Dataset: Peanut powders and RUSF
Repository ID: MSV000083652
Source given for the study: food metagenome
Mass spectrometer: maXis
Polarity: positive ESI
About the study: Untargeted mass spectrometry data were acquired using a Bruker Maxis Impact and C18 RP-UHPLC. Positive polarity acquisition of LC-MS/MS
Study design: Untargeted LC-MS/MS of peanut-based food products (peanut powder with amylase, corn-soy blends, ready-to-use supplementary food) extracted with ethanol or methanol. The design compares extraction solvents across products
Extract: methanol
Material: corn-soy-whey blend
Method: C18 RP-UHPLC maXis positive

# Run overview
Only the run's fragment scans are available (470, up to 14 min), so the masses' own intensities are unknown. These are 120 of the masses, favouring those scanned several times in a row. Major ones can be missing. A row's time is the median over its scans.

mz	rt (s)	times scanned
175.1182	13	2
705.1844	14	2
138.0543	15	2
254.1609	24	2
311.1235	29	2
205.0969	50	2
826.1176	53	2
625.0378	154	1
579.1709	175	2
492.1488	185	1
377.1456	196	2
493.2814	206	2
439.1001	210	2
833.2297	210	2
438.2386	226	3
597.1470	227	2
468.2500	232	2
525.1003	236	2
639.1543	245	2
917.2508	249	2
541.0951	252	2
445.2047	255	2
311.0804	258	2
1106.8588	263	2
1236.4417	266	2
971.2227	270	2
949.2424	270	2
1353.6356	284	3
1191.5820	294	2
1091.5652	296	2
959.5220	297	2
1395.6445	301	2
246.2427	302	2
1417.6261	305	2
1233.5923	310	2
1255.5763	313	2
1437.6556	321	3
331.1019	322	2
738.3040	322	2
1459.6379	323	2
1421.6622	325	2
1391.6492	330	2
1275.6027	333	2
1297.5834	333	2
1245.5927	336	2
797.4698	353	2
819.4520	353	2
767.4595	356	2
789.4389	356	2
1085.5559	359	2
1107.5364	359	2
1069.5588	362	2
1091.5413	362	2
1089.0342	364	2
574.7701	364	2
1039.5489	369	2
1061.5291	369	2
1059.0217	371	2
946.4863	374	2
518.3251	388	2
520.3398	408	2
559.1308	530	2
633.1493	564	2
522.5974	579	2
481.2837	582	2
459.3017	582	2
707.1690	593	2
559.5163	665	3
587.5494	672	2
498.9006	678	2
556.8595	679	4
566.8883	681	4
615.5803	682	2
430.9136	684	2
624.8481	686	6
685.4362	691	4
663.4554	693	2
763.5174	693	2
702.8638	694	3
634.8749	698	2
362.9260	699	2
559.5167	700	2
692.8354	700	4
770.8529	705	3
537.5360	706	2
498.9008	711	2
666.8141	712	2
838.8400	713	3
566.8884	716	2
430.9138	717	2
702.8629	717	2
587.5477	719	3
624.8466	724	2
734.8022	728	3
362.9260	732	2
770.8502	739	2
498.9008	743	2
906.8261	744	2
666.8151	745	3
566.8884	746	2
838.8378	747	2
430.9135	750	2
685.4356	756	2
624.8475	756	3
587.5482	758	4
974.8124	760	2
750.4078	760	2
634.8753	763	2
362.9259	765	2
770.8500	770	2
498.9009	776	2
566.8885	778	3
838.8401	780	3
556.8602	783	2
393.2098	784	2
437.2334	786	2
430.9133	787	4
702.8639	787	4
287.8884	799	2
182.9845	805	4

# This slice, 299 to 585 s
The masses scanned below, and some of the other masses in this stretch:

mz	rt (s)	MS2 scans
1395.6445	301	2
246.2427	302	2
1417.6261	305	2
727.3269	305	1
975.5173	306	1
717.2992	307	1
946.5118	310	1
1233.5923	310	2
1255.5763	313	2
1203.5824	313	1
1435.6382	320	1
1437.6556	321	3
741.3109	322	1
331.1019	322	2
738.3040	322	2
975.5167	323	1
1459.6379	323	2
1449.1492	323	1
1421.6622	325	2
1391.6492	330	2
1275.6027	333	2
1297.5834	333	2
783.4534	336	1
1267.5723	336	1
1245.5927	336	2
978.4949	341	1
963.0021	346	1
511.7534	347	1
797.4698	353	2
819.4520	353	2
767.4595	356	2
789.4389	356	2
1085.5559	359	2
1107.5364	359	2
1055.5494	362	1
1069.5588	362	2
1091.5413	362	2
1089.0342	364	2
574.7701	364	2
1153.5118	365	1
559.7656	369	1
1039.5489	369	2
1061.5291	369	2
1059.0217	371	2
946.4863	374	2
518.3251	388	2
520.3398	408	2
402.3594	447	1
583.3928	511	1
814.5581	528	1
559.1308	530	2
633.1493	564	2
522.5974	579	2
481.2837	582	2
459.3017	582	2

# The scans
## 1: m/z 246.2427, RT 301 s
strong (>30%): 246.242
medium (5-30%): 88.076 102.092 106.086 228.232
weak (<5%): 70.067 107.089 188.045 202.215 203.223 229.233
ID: Composition C14H32NO2+; not identified further.
Candidates, with the chance of each:
  0.43 2-[decyl(2-hydroxyethyl)amino]ethanol, CCCCCCCCCCN(CCO)CCO as [M+H]+
  0.12 Myristic acid, CCCCCCCCCCCCCC(=O)O as [M+NH4]+
  0.45 something else
Annotated peaks:
  88.076 C4H10NO+
  102.092 C5H12NO+
  106.086 C4H12NO2+
  228.232 C14H30NO+
  246.242 C14H32NO2+ precursor

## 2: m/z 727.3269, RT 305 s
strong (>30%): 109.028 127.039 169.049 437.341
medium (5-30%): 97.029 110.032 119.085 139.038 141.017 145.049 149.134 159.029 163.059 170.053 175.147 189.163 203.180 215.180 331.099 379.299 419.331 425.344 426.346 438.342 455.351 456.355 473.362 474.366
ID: Low-mass fragments fit 119.085 C9H11+, 97.029 C5H5O2+.

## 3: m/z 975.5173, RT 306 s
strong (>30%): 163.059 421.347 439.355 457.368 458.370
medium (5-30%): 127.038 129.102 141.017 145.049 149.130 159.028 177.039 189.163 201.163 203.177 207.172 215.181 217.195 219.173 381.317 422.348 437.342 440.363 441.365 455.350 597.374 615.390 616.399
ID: C48H79O20+; most likely C48H78O20 as [M+H]+. No structure assigned.
Annotated peaks:
  127.038 C6H7O3+
  141.017 C6H5O4+
  145.049 C6H9O4+
  159.028 C6H7O5+
  163.059 C6H11O5+
  177.039 C6H9O6+
  189.163 C14H21+
  201.163 C15H21+
  217.195 C16H25+
  219.173 C15H23O+
  421.347 C30H45O+
  437.342 C30H45O2+
  439.355 C30H47O2+
  440.363 C30H48O2+•
  455.350 C30H47O3+
  457.368 C30H49O3+
  597.374 C36H53O7+

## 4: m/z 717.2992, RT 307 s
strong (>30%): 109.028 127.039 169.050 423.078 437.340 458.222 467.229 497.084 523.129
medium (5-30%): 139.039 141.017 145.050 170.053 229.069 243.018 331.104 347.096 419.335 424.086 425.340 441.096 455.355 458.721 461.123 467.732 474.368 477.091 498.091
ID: Low-mass fragments fit 127.039 C6H7O3+.

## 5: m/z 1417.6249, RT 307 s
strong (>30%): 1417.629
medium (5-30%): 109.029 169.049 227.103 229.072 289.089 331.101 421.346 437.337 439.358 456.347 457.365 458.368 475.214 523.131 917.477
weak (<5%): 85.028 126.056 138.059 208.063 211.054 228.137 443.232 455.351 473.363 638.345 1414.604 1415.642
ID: Low-mass fragments fit 109.029 C6H5O2+, 85.028 C4H5O2+.

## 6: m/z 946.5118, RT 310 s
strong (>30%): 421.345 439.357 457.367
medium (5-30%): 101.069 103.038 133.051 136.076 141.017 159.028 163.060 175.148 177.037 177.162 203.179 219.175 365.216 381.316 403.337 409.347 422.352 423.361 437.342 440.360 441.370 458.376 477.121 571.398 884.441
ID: Low-mass fragments fit 136.076 C8H10NO+, 103.038 C4H7O3+.

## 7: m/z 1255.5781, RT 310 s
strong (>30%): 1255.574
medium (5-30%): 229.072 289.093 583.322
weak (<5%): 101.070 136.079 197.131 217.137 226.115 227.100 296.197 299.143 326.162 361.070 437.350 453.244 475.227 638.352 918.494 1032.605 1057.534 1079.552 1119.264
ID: C59H92NaO27+; most likely C59H92O27 as [M+Na]+. No structure assigned. Another ion of the same compound would help confirm this.
Annotated peaks:
  197.131 C15H17+
  229.072 C10H13O6+
  296.197 C17H28O4+•
  299.143 C22H19O+
  326.162 C22H23NaO+•
  1032.605 C56H88O17+•
  1255.574 C59H92NaO27+ precursor

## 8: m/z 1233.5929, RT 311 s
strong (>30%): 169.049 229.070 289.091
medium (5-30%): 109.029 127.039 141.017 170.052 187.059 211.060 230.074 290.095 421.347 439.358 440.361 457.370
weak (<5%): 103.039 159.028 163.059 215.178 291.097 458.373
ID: Appears at about the same time as scan 7, and together they fit one molecule, C59H92O27, as [M+Na]+ there and [M+H]+ here. The ion is then C59H93O27+.
Annotated peaks:
  103.039 C4H7O3+
  109.029 C6H5O2+
  127.039 C6H7O3+
  141.017 C6H5O4+
  159.028 C6H7O5+
  169.049 C8H9O4+
  187.059 C8H11O5+
  211.060 C10H11O5+
  229.070 C10H13O6+
  289.091 C12H17O8+
  421.347 C30H45O+
  439.358 C30H47O2+
  457.370 C30H49O3+

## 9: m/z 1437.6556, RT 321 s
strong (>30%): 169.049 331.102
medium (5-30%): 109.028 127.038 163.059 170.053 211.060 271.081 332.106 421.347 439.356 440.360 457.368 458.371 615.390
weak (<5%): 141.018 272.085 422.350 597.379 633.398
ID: Formula C67H104O33, ion [M+H]+. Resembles soyasaponin Ab (CC(=O)OCC1OC(OC2C(O)COC(OC3C(O)C(C)(C)CC4C5=CCC6C7(C)CCC(OC8OC(C(=O)O)C(O)C(O)C8OC8OC(CO)C(O)C(O)C8OC8OC(CO)C(O)C(O)C8O)C(C)(CO)C7CCC6(C)C5(C)CCC43C)C2O)C(OC(C)=O)C(OC(C)=O)C1OC(C)=O) but not peak for peak; possibly an isomer.

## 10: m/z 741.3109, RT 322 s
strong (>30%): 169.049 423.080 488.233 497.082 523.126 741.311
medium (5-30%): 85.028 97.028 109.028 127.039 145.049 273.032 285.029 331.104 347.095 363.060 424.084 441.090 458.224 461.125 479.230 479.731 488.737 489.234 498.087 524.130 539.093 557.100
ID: Low-mass fragments fit 85.028 C4H5O2+.

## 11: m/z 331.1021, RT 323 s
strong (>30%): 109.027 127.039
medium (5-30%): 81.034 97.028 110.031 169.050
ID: Composition C14H19O9+; not identified further. Likely class: Carboxylic acids and derivatives.
Candidates for C14H20O10 [M+H-H2O]+, with the chance of each:
  0.18 CC(=O)OCC1OC(O)C(OC(C)=O)C(OC(C)=O)C1OC(C)=O
  0.82 something else
Annotated peaks:
  81.034 C5H5O+
  97.028 C5H5O2+
  109.027 C6H5O2+
  127.039 C6H7O3+
  169.050 C8H9O4+

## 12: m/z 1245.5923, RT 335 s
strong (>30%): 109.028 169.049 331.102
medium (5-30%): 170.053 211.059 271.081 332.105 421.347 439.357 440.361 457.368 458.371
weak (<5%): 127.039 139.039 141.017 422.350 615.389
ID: Tentatively Soyasaponin Ah, CC(=O)OCC1OC(OC2C(O)COC(OC3C(O)C(C)(C)CC4C5=CCC6C7(C)CCC(OC8OC(C(=O)O)C(O)C(O)C8OC8OCC(O)C(O)C8O)C(C)(CO)C7CCC6(C)C5(C)CCC43C)C2O)C(OC(C)=O)C(OC(C)=O)C1OC(C)=O or a related isomer (C60H92O27, [M+H]+). Likely class: Prenol lipids.
Annotated peaks:
  109.028 C6H5O2+
  139.039 C7H7O3+
  141.017 C6H5O4+
  169.049 C8H9O4+
  211.059 C10H11O5+
  271.081 C12H15O7+
  331.102 C14H19O9+
  421.347 C30H45O+
  439.357 C30H47O2+
  457.368 C30H49O3+

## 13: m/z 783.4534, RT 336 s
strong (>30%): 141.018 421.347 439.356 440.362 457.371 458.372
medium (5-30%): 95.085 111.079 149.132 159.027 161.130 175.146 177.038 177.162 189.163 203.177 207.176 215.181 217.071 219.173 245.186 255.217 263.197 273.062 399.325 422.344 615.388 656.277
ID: C41H67O14+; most likely C41H66O14 as [M+H]+. No structure assigned.
Annotated peaks:
  95.085 C7H11+
  141.018 C6H5O4+
  149.132 C11H17+
  159.027 C6H7O5+
  189.163 C14H21+
  217.071 C9H13O6+
  219.173 C15H23O+
  399.325 C27H43O2+
  421.347 C30H45O+
  439.356 C30H47O2+
  440.362 C30H48O2+•
  615.388 C36H55O8+

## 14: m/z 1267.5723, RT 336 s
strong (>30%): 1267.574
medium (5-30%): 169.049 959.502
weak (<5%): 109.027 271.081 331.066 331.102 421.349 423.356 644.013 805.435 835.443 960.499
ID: Appears at about the same time as scan 12, and together they fit one molecule, C60H92O27, as [M+H]+ there and [M+Na]+ here. That would make the ion C60H92NaO27+.
Candidates for C60H92O27 [M+Na]+, with the chance of each:
  0.48 Soyasaponin Ah, CC(=O)OCC1OC(OC2C(O)COC(OC3C(O)C(C)(C)CC4C5=CCC6C7(C)CCC(OC8OC(C(=O)O)C(O)C(O)C8OC8OCC(O)C(O)C8O)C(C)(CO)C7CCC6(C)C5(C)CCC43C)C2O)C(OC(C)=O)C(OC(C)=O)C1OC(C)=O
  0.52 something else
Annotated peaks:
  109.027 C6H5O2+
  169.049 C8H9O4+
  271.081 C12H15O7+
  331.066 C13H15O10+
  331.102 C14H19O9+
  421.349 C23H49O6+
  1267.574 C60H92NaO27+ precursor

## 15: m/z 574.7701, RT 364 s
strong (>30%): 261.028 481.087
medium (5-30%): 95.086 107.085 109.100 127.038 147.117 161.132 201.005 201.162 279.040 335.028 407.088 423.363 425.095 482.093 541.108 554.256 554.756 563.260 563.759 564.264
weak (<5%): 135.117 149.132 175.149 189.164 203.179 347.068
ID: Low-mass fragments fit 161.132 C12H17+, 147.117 C11H15+, 107.085 C8H11+, 95.086 C7H11+.

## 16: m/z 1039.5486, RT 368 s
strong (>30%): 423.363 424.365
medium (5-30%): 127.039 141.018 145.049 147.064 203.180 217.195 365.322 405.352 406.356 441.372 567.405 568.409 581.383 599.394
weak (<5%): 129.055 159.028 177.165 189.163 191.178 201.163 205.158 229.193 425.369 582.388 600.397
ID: [M+H]+ of C53H82O20; probably 3-Rha(1-2)Ara(1-2)GluA-22-DDMP Soyasaponenol B (NMR), CC1=C(O)C(=O)CC(OC2CC(C)(C)CC3C4=CCC5C6(C)CCC(OC7OC(C(=O)O)C(O)C(O)C7OC7OCC(O)C(O)C7OC7OC(C)C(O)C(O)C7O)C(C)(CO)C6CCC5(C)C4(C)CCC23C)O1 or a near isomer.
Annotated peaks:
  127.039 C6H7O3+
  141.018 C6H5O4+
  145.049 C6H9O4+
  147.064 C6H11O4+
  189.163 C14H21+
  201.163 C15H21+
  203.180 C15H23+
  217.195 C16H25+
  365.322 C27H41+
  405.352 C30H45+
  423.363 C30H47O+
  441.372 C30H49O2+
  581.383 C36H53O6+
  599.394 C36H55O7+

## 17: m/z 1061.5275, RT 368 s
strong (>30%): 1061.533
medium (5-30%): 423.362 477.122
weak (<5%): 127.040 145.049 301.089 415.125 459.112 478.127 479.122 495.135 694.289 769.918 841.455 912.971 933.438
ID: Elutes with scan 16, and the two masses fit one molecule, C53H82O20, as [M+H]+ there and [M+Na]+ here. Tentatively 3-Rha(1-2)Ara(1-2)GluA-22-DDMP Soyasaponenol B (NMR), CC1=C(O)C(=O)CC(OC2CC(C)(C)CC3C4=CCC5C6(C)CCC(OC7OC(C(=O)O)C(O)C(O)C7OC7OCC(O)C(O)C7OC7OC(C)C(O)C(O)C7O)C(C)(CO)C6CCC5(C)C4(C)CCC23C)O1 or a related isomer (C53H82O20, [M+Na]+).
Candidates for C53H82O20 [M+Na]+, with the chance of each:
  0.41 3-Rha(1-2)Ara(1-2)GluA-22-DDMP Soyasaponenol B (NMR), CC1=C(O)C(=O)CC(OC2CC(C)(C)CC3C4=CCC5C6(C)CCC(OC7OC(C(=O)O)C(O)C(O)C7OC7OCC(O)C(O)C7OC7OC(C)C(O)C(O)C7O)C(C)(CO)C6CCC5(C)C4(C)CCC23C)O1
  0.59 something else
Annotated peaks:
  145.049 C6H9O4+
  301.089 C11H18NaO8+
  415.125 C18H23O11+
  423.362 C30H47O+
  933.438 C46H70NaO18+
  1061.533 C53H82NaO20+ precursor

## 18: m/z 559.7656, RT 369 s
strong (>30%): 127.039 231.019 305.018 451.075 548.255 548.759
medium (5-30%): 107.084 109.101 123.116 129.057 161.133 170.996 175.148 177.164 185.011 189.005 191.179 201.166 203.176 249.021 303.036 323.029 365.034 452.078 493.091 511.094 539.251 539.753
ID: Low-mass fragments fit 123.116 C9H15+, 109.101 C8H13+.

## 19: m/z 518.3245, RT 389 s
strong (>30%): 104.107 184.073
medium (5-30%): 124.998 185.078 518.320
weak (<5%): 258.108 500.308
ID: Level 3: LPC 18:3 | C26H48NO7P | [M+H]+. The chain is known only by its carbons and double bonds.
Annotated peaks:
  104.107 C5H14NO+
  184.073 C5H15NO4P+
  518.320 C26H49NO7P+ precursor

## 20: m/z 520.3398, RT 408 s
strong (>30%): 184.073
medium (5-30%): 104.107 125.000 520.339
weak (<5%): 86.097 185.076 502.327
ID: Lipid: LPC 18:2 (C26H50NO7P, [M+H]+). Double-bond position and branching are not determined.
Annotated peaks:
  86.097 C5H12N+
  104.107 C5H14NO+
  125.000 C2H6O4P+
  184.073 C5H15NO4P+
  520.339 C26H51NO7P+ precursor

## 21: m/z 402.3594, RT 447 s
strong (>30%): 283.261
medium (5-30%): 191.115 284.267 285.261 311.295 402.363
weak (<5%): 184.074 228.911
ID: Tentatively 2-hexadecanoyloxyethyl-bis(2-hydroxyethyl)-methylazanium, CCCCCCCCCCCCCCCC(=O)OCC[N+](C)(CCO)CCO or a related isomer (C23H48NO4, [M]+).
Annotated peaks:
  283.261 C18H35O2+
  311.295 C20H39O2+

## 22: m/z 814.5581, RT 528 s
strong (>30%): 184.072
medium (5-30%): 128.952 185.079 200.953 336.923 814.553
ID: Best ion formula, uncertain: C44H81NO10P+.
Annotated peaks:
  184.072 C5H15NO4P+
  814.553 C44H81NO10P+ precursor

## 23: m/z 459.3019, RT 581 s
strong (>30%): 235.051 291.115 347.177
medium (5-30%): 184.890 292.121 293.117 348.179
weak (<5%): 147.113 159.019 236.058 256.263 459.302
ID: C28H44O3P+; most likely C28H43O3P as [M+H]+. No structure assigned.
Candidates for C28H43O3P [M+H]+, with the chance of each:
  0.49 bis(2,4-ditert-butylphenyl) hydrogen phosphite, CC(C)(C)c1ccc(OP(O)Oc2ccc(C(C)(C)C)cc2C(C)(C)C)c(C(C)(C)C)c1
  0.03 bis(3,5-ditert-butylphenyl) hydrogen phosphite, CC(C)(C)c1cc(OP(O)Oc2cc(C(C)(C)C)cc(C(C)(C)C)c2)cc(C(C)(C)C)c1
  0.03 bis(3,4-ditert-butylphenyl) hydrogen phosphite, CC(C)(C)c1ccc(OP(O)Oc2ccc(C(C)(C)C)c(C(C)(C)C)c2)cc1C(C)(C)C
  0.45 something else
Annotated peaks:
  235.051 C12H12O3P+
  291.115 C16H20O3P+
  347.177 C20H28O3P+
  459.302 C28H44O3P+ precursor

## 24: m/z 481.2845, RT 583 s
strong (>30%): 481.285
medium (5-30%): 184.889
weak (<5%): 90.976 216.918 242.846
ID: Elutes with scan 23, and together they fit one molecule, C28H43O3P, as [M+H]+ there and [M+Na]+ here. The ion is then C28H43NaO3P+.

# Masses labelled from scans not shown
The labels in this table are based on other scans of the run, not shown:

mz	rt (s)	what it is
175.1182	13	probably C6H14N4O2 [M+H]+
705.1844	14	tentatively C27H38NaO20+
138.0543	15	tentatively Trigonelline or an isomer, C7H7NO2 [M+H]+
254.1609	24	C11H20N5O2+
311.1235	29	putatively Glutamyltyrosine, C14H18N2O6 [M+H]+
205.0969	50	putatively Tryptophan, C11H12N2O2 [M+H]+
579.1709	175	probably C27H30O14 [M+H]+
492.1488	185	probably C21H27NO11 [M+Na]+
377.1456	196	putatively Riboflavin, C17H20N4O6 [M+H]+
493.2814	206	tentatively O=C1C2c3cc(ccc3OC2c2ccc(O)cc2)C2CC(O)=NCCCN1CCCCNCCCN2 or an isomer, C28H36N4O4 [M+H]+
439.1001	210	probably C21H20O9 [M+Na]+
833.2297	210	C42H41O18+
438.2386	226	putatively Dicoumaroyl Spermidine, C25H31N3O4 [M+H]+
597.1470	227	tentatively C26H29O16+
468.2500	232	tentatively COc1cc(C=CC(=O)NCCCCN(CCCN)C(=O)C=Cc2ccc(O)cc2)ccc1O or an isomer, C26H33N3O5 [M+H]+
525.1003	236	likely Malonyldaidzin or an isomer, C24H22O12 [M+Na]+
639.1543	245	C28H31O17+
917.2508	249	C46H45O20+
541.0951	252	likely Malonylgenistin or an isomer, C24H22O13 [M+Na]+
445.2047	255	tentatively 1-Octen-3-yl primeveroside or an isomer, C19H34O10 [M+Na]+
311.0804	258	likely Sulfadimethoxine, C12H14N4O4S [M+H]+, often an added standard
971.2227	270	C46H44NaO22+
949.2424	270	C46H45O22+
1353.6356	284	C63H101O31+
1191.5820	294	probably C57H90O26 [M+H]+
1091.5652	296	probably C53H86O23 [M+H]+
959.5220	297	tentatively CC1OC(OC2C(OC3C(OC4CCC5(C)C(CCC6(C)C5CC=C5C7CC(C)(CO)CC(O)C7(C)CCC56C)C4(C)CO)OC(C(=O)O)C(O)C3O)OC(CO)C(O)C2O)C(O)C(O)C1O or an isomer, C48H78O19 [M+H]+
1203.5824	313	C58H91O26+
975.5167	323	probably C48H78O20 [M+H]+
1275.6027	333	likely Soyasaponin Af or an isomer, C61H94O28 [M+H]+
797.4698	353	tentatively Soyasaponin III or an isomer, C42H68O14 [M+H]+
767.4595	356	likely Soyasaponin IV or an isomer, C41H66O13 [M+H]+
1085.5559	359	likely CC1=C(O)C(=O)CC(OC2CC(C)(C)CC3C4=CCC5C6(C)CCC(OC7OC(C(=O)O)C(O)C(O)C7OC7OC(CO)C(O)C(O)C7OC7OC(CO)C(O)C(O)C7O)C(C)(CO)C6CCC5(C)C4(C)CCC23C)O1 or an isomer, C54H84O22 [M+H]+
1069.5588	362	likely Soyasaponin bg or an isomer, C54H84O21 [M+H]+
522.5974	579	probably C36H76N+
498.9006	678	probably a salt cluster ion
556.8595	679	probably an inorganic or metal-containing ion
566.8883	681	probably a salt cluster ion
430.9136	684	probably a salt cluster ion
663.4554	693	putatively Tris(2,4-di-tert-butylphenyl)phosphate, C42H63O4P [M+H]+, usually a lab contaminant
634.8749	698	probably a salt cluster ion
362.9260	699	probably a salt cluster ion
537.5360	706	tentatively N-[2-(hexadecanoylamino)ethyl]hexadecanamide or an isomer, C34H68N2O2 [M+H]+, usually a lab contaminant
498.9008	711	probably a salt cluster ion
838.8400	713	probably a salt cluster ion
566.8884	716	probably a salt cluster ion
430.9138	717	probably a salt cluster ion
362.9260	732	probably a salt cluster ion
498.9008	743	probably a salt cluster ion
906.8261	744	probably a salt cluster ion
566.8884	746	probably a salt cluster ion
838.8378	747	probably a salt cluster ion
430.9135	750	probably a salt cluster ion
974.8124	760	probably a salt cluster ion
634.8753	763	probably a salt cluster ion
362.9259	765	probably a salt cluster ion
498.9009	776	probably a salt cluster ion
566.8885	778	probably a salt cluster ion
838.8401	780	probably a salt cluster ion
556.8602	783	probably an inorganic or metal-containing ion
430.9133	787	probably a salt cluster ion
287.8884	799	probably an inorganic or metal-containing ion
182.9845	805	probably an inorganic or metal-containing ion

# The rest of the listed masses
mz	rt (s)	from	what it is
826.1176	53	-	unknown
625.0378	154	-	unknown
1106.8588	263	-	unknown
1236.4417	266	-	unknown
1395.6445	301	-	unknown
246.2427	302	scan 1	C14H32NO2+
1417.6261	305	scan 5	unknown
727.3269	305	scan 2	unknown
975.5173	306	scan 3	probably C48H78O20 [M+H]+
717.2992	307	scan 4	unknown
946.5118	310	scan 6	unknown
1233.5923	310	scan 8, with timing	probably [M+H]+ of the molecule that gives 1255.5763 (C59H92O27)
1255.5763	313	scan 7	probably C59H92O27 [M+Na]+
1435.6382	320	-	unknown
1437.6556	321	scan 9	tentatively soyasaponin Ab or an isomer, C67H104O33 [M+H]+
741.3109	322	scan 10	unknown
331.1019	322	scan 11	C14H19O9+
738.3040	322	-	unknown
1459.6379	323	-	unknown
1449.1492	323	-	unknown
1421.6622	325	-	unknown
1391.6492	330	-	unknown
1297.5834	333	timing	probably [M+Na]+ of the molecule that gives 1275.6027 (likely Soyasaponin Af or an isomer)
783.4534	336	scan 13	probably C41H66O14 [M+H]+
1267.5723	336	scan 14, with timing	probably [M+Na]+ of the molecule that gives 1245.5927 (tentatively Soyasaponin Ah or an isomer)
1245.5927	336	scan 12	tentatively Soyasaponin Ah or an isomer, C60H92O27 [M+H]+
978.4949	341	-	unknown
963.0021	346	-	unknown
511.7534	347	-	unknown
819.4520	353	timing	probably [M+Na]+ of the molecule that gives 797.4698 (tentatively Soyasaponin III or an isomer)
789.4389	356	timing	probably [M+Na]+ of the molecule that gives 767.4595 (likely Soyasaponin IV or an isomer)
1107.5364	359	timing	probably [M+Na]+ of the molecule that gives 1085.5559 (C54H84O22)
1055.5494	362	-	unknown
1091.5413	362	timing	probably [M+Na]+ of the molecule that gives 1069.5588 (likely Soyasaponin bg or an isomer)
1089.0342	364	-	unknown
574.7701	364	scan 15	unknown
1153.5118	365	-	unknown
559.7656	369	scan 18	unknown
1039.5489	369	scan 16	likely 3-Rha(1-2)Ara(1-2)GluA-22-DDMP Soyasaponenol B (NMR) or an isomer, C53H82O20 [M+H]+
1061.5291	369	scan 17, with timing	probably [M+Na]+ of the molecule that gives 1039.5489 (C53H82O20)
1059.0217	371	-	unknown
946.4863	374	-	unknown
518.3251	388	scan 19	LPC 18:3, C26H48NO7P [M+H]+
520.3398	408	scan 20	LPC 18:2, C26H50NO7P [M+H]+
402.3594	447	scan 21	tentatively 2-hexadecanoyloxyethyl-bis(2-hydroxyethyl)-methylazanium or an isomer, C23H48NO4 [M]+, usually a lab contaminant
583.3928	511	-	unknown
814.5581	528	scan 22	tentatively C44H81NO10P+
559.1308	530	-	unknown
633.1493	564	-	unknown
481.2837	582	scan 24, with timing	probably [M+Na]+ of the molecule that gives 459.3017 (C28H43O3P)
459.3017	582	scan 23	probably C28H43O3P [M+H]+
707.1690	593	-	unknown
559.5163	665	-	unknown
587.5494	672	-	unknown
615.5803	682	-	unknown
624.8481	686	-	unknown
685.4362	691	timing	probably [M+Na]+ of the molecule that gives 663.4554 (putatively Tris(2,4-di-tert-butylphenyl)phosphate), usually a lab contaminant
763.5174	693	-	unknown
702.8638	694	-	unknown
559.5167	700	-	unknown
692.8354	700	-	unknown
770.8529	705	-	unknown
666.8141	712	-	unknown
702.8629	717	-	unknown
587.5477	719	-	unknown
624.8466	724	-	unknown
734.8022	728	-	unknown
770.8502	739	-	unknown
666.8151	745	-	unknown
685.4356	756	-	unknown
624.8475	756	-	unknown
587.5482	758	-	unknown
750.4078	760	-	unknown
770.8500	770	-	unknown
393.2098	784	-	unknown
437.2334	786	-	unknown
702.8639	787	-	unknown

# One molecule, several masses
- At 313 s, 2 masses probably come from one molecule, C59H92O27: 1255.5763 [M+Na]+ and 1233.5923 [M+H]+.
- At 333 s, 2 masses probably come from one molecule, likely Soyasaponin Af or an isomer (C61H94O28): 1275.6027 [M+H]+ and 1297.5834 [M+Na]+.
- At 336 s, 2 masses probably come from one molecule, tentatively Soyasaponin Ah or an isomer (C60H92O27): 1245.5927 [M+H]+ and 1267.5723 [M+Na]+.
- At 353 s, 2 masses probably come from one molecule, tentatively Soyasaponin III or an isomer (C42H68O14): 797.4698 [M+H]+ and 819.4520 [M+Na]+.
- At 356 s, 2 masses probably come from one molecule, likely Soyasaponin IV or an isomer (C41H66O13): 767.4595 [M+H]+ and 789.4389 [M+Na]+.
- At 359 s, 2 masses probably come from one molecule, likely CC1=C(O)C(=O)CC(OC2CC(C)(C)CC3C4=CCC5C6(C)CCC(OC7OC(C(=O)O)C(O)C(O)C7OC7OC(CO)C(O)C(O)C7OC7OC(CO)C(O)C(O)C7O)C(C)(CO)C6CCC5(C)C4(C)CCC23C)O1 or an isomer (C54H84O22): 1085.5559 [M+H]+ and 1107.5364 [M+Na]+.
- At 362 s, 2 masses probably come from one molecule, likely Soyasaponin bg or an isomer (C54H84O21): 1069.5588 [M+H]+ and 1091.5413 [M+Na]+.
- At 369 s, 2 masses probably come from one molecule, likely 3-Rha(1-2)Ara(1-2)GluA-22-DDMP Soyasaponenol B (NMR) or an isomer (C53H82O20): 1039.5489 [M+H]+ and 1061.5291 [M+Na]+.
- At 582 s, 2 masses probably come from one molecule, C28H43O3P: 459.3017 [M+H]+ and 481.2837 [M+Na]+.
- At 693 s, 2 masses probably come from one molecule, putatively Tris(2,4-di-tert-butylphenyl)phosphate (C42H63O4P), usually a lab contaminant: 663.4554 [M+H]+ and 685.4362 [M+Na]+.